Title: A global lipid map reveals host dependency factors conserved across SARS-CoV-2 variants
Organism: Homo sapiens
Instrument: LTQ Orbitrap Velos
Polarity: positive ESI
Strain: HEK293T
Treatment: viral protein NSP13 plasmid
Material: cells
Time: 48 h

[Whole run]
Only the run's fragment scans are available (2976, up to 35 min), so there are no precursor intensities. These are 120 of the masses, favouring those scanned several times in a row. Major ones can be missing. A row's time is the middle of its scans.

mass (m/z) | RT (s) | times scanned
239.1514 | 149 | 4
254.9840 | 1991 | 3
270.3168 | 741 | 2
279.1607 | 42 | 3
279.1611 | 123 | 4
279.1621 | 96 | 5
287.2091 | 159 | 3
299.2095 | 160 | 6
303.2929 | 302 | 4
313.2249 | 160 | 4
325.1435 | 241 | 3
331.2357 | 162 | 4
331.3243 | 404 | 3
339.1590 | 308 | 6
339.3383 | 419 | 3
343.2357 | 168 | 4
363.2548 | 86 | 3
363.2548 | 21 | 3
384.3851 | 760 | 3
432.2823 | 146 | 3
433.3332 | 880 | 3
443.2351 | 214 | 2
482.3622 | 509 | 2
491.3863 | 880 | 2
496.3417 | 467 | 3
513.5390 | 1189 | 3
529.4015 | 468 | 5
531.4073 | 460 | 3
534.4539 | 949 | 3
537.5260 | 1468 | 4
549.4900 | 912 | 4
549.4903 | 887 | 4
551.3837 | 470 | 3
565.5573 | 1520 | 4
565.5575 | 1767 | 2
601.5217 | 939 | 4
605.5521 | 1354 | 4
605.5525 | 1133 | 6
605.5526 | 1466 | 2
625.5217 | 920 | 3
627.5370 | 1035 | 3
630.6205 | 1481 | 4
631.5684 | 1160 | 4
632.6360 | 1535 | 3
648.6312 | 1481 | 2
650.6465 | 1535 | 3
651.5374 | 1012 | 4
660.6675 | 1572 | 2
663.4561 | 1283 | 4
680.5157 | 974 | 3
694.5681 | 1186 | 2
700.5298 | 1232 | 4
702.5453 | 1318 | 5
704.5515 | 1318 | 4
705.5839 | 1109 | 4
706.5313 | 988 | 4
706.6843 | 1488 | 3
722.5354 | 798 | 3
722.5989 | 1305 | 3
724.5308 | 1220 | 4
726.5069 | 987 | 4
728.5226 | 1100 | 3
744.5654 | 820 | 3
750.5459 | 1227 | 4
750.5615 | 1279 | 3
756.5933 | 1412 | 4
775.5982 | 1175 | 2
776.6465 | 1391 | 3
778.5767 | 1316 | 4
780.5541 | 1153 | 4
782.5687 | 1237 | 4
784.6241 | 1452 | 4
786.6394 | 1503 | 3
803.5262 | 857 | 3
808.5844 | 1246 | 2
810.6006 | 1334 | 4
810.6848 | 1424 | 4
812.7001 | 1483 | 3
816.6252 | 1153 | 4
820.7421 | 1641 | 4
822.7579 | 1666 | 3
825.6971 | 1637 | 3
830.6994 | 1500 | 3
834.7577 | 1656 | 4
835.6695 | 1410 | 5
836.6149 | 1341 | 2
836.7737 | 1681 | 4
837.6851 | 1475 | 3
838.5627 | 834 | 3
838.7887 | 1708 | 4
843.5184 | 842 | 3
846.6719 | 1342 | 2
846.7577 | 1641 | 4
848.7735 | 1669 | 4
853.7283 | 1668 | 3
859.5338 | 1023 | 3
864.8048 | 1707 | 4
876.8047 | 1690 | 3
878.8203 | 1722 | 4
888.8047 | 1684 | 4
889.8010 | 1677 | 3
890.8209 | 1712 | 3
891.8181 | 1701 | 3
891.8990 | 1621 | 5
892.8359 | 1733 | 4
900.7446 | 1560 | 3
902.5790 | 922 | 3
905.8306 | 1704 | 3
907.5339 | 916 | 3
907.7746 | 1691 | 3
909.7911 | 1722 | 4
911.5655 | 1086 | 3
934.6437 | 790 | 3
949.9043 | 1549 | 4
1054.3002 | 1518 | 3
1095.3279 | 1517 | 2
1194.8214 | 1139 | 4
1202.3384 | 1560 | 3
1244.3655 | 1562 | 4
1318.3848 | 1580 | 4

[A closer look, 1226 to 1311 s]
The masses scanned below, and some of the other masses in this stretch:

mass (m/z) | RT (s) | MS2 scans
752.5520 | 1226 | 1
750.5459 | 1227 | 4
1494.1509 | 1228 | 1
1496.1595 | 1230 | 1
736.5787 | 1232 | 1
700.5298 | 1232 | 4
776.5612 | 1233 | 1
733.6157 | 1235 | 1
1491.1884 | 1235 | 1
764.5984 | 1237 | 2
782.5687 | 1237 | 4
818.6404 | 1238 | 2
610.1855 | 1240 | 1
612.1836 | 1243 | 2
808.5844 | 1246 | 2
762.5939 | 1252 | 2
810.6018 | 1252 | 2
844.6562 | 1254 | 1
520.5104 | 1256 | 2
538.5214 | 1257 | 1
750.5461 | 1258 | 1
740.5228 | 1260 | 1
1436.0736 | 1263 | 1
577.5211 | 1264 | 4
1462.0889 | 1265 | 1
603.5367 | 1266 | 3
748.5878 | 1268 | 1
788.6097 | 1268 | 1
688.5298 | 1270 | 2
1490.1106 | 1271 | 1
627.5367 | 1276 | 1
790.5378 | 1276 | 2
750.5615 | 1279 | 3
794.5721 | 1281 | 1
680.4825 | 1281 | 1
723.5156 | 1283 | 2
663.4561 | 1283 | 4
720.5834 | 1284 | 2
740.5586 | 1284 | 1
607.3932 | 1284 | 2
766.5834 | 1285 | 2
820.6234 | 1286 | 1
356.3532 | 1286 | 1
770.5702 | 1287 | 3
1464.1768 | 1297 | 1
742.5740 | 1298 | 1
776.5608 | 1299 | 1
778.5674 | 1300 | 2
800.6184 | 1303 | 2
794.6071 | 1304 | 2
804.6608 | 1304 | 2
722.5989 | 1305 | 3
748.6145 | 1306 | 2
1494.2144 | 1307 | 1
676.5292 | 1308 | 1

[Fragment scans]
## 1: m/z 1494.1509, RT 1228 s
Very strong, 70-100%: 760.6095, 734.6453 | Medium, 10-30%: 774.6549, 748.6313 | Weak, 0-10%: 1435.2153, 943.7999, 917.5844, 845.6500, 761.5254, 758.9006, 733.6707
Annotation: Ion formula probably C80H164N2NaO16P2+. Another ion of the same compound would help confirm this. Much of the strong signal is not assigned to this ion.

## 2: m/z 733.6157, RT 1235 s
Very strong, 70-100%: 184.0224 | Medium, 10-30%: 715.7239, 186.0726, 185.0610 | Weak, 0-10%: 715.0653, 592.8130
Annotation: Ion formula probably C41H84N2O6P+. The selected precursor is its M+2 isotope peak.

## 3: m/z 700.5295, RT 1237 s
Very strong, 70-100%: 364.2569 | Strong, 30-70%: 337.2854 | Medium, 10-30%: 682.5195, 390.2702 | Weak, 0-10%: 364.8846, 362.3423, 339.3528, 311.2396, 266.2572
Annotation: Ion formula C39H75NO7P+; adduct and structure open. A better scan would help confirm this. Much of the strong signal is not assigned to this ion.

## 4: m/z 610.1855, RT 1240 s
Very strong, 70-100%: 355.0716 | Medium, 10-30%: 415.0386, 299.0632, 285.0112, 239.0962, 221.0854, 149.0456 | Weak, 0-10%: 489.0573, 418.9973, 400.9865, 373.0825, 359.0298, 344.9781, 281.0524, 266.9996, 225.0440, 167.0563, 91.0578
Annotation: Likely siloxane background ion.

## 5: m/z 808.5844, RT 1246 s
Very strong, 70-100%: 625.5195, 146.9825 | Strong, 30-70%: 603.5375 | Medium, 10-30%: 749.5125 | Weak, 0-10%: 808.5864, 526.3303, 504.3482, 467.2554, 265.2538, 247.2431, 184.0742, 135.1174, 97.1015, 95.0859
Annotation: Ion formula C44H84NNaO8P+; adduct and structure open.
Assigned peaks: m/z 808.5864 precursor; m/z 749.5125 C41H75NaO8P+ (loss of C3H9N); m/z 603.5375 C39H71O4+; m/z 467.2554 C23H41NaO6P+; m/z 265.2538 C18H33O+; m/z 146.9825 C2H5NaO4P+

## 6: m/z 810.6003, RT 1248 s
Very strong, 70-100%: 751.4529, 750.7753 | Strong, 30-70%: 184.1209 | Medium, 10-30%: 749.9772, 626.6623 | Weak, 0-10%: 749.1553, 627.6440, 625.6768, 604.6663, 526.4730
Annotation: Ion formula probably C46H85NO8P+. A better scan would help confirm this. Much of the strong signal is not assigned to this ion.

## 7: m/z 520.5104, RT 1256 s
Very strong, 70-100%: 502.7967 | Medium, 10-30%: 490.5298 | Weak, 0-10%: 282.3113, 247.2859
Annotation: Likely inorganic or metal-containing ion. A better scan would help confirm this.

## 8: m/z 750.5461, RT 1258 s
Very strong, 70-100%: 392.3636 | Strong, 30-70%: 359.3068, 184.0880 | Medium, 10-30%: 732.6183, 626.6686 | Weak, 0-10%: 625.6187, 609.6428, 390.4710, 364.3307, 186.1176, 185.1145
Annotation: Ion formula probably C43H77NO7P+. A better scan would help confirm this.

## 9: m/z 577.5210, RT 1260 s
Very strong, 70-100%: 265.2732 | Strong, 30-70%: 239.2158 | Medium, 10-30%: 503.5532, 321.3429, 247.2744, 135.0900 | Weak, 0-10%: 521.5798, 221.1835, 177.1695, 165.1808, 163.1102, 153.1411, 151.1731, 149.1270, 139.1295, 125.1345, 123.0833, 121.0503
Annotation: Ion formula C37H69O4+; adduct and structure open. A better scan would help confirm this. Much of the strong signal is not assigned to this ion.

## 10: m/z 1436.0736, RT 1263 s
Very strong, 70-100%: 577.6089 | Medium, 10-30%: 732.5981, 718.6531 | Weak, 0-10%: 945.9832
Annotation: Ion formula probably C78H153N2O16P2+. Another ion of the same compound would help confirm this. Much of the strong signal is not assigned to this ion.

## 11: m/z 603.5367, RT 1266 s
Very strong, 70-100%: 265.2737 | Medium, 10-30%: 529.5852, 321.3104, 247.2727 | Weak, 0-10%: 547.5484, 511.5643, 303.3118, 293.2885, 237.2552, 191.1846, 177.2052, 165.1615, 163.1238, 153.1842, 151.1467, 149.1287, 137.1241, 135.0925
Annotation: Ion formula C39H71O4+; adduct and structure open. A better scan would help confirm this. Much of the strong signal is not assigned to this ion.

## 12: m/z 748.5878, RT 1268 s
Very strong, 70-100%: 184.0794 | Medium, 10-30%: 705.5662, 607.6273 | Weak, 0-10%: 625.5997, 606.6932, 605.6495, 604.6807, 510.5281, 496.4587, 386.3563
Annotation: Ion formula C41H83NO8P+; adduct and structure open. Much of the strong signal is not assigned to this ion.

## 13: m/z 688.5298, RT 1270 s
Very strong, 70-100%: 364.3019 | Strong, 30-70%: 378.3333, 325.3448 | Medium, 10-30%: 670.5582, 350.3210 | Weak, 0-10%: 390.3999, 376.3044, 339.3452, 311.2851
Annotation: Ion C38H75NO7P+, likely [M+H]+ of C38H74NO7P; structure open. A better scan would help confirm this.
Assigned peaks: m/z 364.3019 C26H38N+

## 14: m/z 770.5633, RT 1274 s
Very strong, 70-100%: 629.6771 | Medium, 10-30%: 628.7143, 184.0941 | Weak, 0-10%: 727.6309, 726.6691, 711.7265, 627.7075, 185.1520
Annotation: Ion formula probably C43H79NO8P+. The selected precursor is its M+2 isotope peak.

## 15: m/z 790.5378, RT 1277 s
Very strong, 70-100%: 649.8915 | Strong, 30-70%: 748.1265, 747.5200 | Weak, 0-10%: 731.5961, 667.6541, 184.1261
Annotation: Ion formula probably C43H78NNaO8P+. A better scan would help confirm this. Much of the strong signal is not assigned to this ion.

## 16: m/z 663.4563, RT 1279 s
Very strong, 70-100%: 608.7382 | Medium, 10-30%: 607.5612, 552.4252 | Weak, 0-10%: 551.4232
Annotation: Ion formula C42H64O4P+; adduct and structure open. A better scan would help confirm this. Much of the strong signal is not assigned to this ion.

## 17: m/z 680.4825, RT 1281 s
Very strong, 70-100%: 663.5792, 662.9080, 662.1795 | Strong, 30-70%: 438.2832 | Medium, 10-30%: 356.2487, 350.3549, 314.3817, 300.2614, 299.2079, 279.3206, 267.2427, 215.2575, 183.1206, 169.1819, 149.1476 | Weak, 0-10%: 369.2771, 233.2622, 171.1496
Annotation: Ion formula probably C42H67NO4P+. Another ion of the same compound would help confirm this. Much of the strong signal is not assigned to this ion.

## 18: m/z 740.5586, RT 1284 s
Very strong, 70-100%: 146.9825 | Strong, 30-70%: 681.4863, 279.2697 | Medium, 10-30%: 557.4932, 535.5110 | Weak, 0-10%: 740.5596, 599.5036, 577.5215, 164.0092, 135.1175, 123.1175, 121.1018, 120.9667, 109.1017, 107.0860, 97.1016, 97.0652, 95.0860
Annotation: Ion C40H80NNaO7P+, likely [M+Na]+ of C40H80NO7P; structure open. Likely class: Glycerophospholipids.
Assigned peaks: m/z 740.5596 precursor; m/z 681.4863 C37H71NaO7P+ (loss of C3H9N); m/z 577.5215 C37H69O4+; m/z 535.5110 C35H67O3+; m/z 279.2697 C19H35O+; m/z 164.0092 C2H8NNaO4P+; m/z 146.9825 C2H5NaO4P+; m/z 135.1175 C10H15+; m/z 121.1018 C9H13+; m/z 109.1017 C8H13+; m/z 97.0652 C6H9O+; m/z 95.0860 C7H11+

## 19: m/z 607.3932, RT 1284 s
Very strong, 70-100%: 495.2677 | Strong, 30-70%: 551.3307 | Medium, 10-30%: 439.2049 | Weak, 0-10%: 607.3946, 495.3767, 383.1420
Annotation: Ion C38H56O4P+, likely [M+H]+ of C38H55O4P; structure open.
Structure candidates for C38H55O4P [M+H]+, most likely first: CC(C)(C)c1ccc(OP(=O)(Oc2ccc(C(C)(C)C)cc2C(C)(C)C)Oc2ccc(C(C)(C)C)cc2C(C)(C)C)cc1 (in silico) 16%; (2-tert-butylphenyl) bis(2,4-ditert-butylphenyl) phosphate, CC(C)(C)c1ccc(OP(=O)(Oc2ccccc2C(C)(C)C)Oc2ccc(C(C)(C)C)cc2C(C)(C)C)c(C(C)(C)C)c1 4%; other 80%
Assigned peaks: m/z 607.3946 precursor; m/z 551.3307 C34H48O4P+ (loss of C4H8); m/z 495.2677 C30H40O4P+; m/z 439.2049 C26H32O4P+

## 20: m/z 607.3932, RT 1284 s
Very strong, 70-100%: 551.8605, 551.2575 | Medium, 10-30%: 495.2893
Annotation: Ion formula probably C38H56O4P+. A better scan would help confirm this. Much of the strong signal is not assigned to this ion.

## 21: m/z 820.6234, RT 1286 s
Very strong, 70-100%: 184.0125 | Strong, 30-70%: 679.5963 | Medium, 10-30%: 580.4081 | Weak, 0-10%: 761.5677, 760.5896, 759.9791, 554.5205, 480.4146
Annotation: Ion formula probably C48H87NO7P+. A better scan would help confirm this.

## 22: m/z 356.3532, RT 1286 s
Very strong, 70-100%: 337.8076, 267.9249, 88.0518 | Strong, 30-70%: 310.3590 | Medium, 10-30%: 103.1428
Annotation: Ion formula C22H46NO2+; adduct and structure open.

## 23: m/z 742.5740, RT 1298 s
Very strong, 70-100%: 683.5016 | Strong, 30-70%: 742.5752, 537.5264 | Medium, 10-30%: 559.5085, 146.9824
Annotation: Ion C40H82NNaO7P+, likely [M+Na]+ of C40H82NO7P; structure open.
Assigned peaks: m/z 742.5752 precursor; m/z 683.5016 C37H73NaO7P+ (loss of C3H9N); m/z 537.5264 C35H69O3+; m/z 146.9824 C2H5NaO4P+

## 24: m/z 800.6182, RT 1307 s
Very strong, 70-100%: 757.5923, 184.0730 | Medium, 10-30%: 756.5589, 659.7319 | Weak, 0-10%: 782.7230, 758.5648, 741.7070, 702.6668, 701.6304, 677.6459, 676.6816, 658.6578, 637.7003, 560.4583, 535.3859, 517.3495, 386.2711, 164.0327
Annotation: Ion formula C45H87NO8P+; adduct and structure open.

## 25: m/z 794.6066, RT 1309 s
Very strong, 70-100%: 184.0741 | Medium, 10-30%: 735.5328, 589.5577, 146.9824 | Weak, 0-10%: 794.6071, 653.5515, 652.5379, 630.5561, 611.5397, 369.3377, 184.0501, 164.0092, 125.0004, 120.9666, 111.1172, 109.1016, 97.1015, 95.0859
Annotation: [M+H]+ of PC O-38:5, C46H84NO7P.
Assigned peaks: m/z 794.6071 precursor; m/z 735.5328 C43H76O7P+ (loss of C3H9N); m/z 589.5577 C39H73O3+; m/z 184.0741 C5H15NO4P+; m/z 97.1015 C7H13+

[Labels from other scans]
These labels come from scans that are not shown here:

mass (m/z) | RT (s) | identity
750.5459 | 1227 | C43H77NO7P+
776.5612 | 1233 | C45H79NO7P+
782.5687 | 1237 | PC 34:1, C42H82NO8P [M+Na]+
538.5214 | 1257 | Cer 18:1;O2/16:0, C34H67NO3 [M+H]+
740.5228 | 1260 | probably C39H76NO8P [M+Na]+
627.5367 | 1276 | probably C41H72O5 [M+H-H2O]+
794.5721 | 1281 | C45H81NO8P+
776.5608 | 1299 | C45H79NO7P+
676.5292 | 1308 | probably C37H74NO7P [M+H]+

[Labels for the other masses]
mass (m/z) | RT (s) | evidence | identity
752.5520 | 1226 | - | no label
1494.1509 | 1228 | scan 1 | tentatively C80H164N2NaO16P2+ (the spectrum may be mixed)
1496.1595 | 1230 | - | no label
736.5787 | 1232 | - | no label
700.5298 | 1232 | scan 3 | probably C39H75NO7P+ (the spectrum may be mixed)
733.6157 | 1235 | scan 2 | perhaps an isotope peak of C41H84N2O6P+
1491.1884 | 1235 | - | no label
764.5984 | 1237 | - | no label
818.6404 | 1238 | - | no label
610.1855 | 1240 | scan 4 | probably a siloxane background ion
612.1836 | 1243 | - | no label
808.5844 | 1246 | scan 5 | C44H84NNaO8P+
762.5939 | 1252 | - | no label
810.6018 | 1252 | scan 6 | tentatively C46H85NO8P+ (the spectrum may be mixed)
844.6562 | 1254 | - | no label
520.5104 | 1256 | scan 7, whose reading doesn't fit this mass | no label
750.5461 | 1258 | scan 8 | tentatively C43H77NO7P+
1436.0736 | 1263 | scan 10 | tentatively C78H153N2O16P2+ (the spectrum may be mixed)
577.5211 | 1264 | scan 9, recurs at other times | probably C37H69O4+ (the spectrum may be mixed) (perhaps background, or a peak's tail)
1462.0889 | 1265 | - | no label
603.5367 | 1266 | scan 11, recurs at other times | probably C39H71O4+ (the spectrum may be mixed) (perhaps background, or a peak's tail)
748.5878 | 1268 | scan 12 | probably C41H83NO8P+ (the spectrum may be mixed)
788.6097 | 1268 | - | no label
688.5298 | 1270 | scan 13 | probably C38H74NO7P [M+H]+
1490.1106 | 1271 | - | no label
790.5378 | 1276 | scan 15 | tentatively C43H78NNaO8P+ (the spectrum may be mixed)
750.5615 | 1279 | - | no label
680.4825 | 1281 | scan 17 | tentatively C42H67NO4P+ (the spectrum may be mixed)
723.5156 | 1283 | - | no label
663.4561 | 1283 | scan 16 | probably C42H64O4P+ (the spectrum may be mixed)
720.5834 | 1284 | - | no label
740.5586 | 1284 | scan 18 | probably C40H80NO7P [M+Na]+
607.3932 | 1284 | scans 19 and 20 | probably C38H55O4P [M+H]+
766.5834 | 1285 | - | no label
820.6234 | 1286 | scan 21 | tentatively C48H87NO7P+
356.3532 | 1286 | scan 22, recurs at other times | probably C22H46NO2+ (perhaps background, or a peak's tail)
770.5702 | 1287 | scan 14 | perhaps an isotope peak of C43H79NO8P+
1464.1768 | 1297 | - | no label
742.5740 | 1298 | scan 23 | probably C40H82NO7P [M+Na]+
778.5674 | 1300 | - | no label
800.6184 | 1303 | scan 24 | probably C45H87NO8P+
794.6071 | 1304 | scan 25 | PC O-38:5, C46H84NO7P [M+H]+
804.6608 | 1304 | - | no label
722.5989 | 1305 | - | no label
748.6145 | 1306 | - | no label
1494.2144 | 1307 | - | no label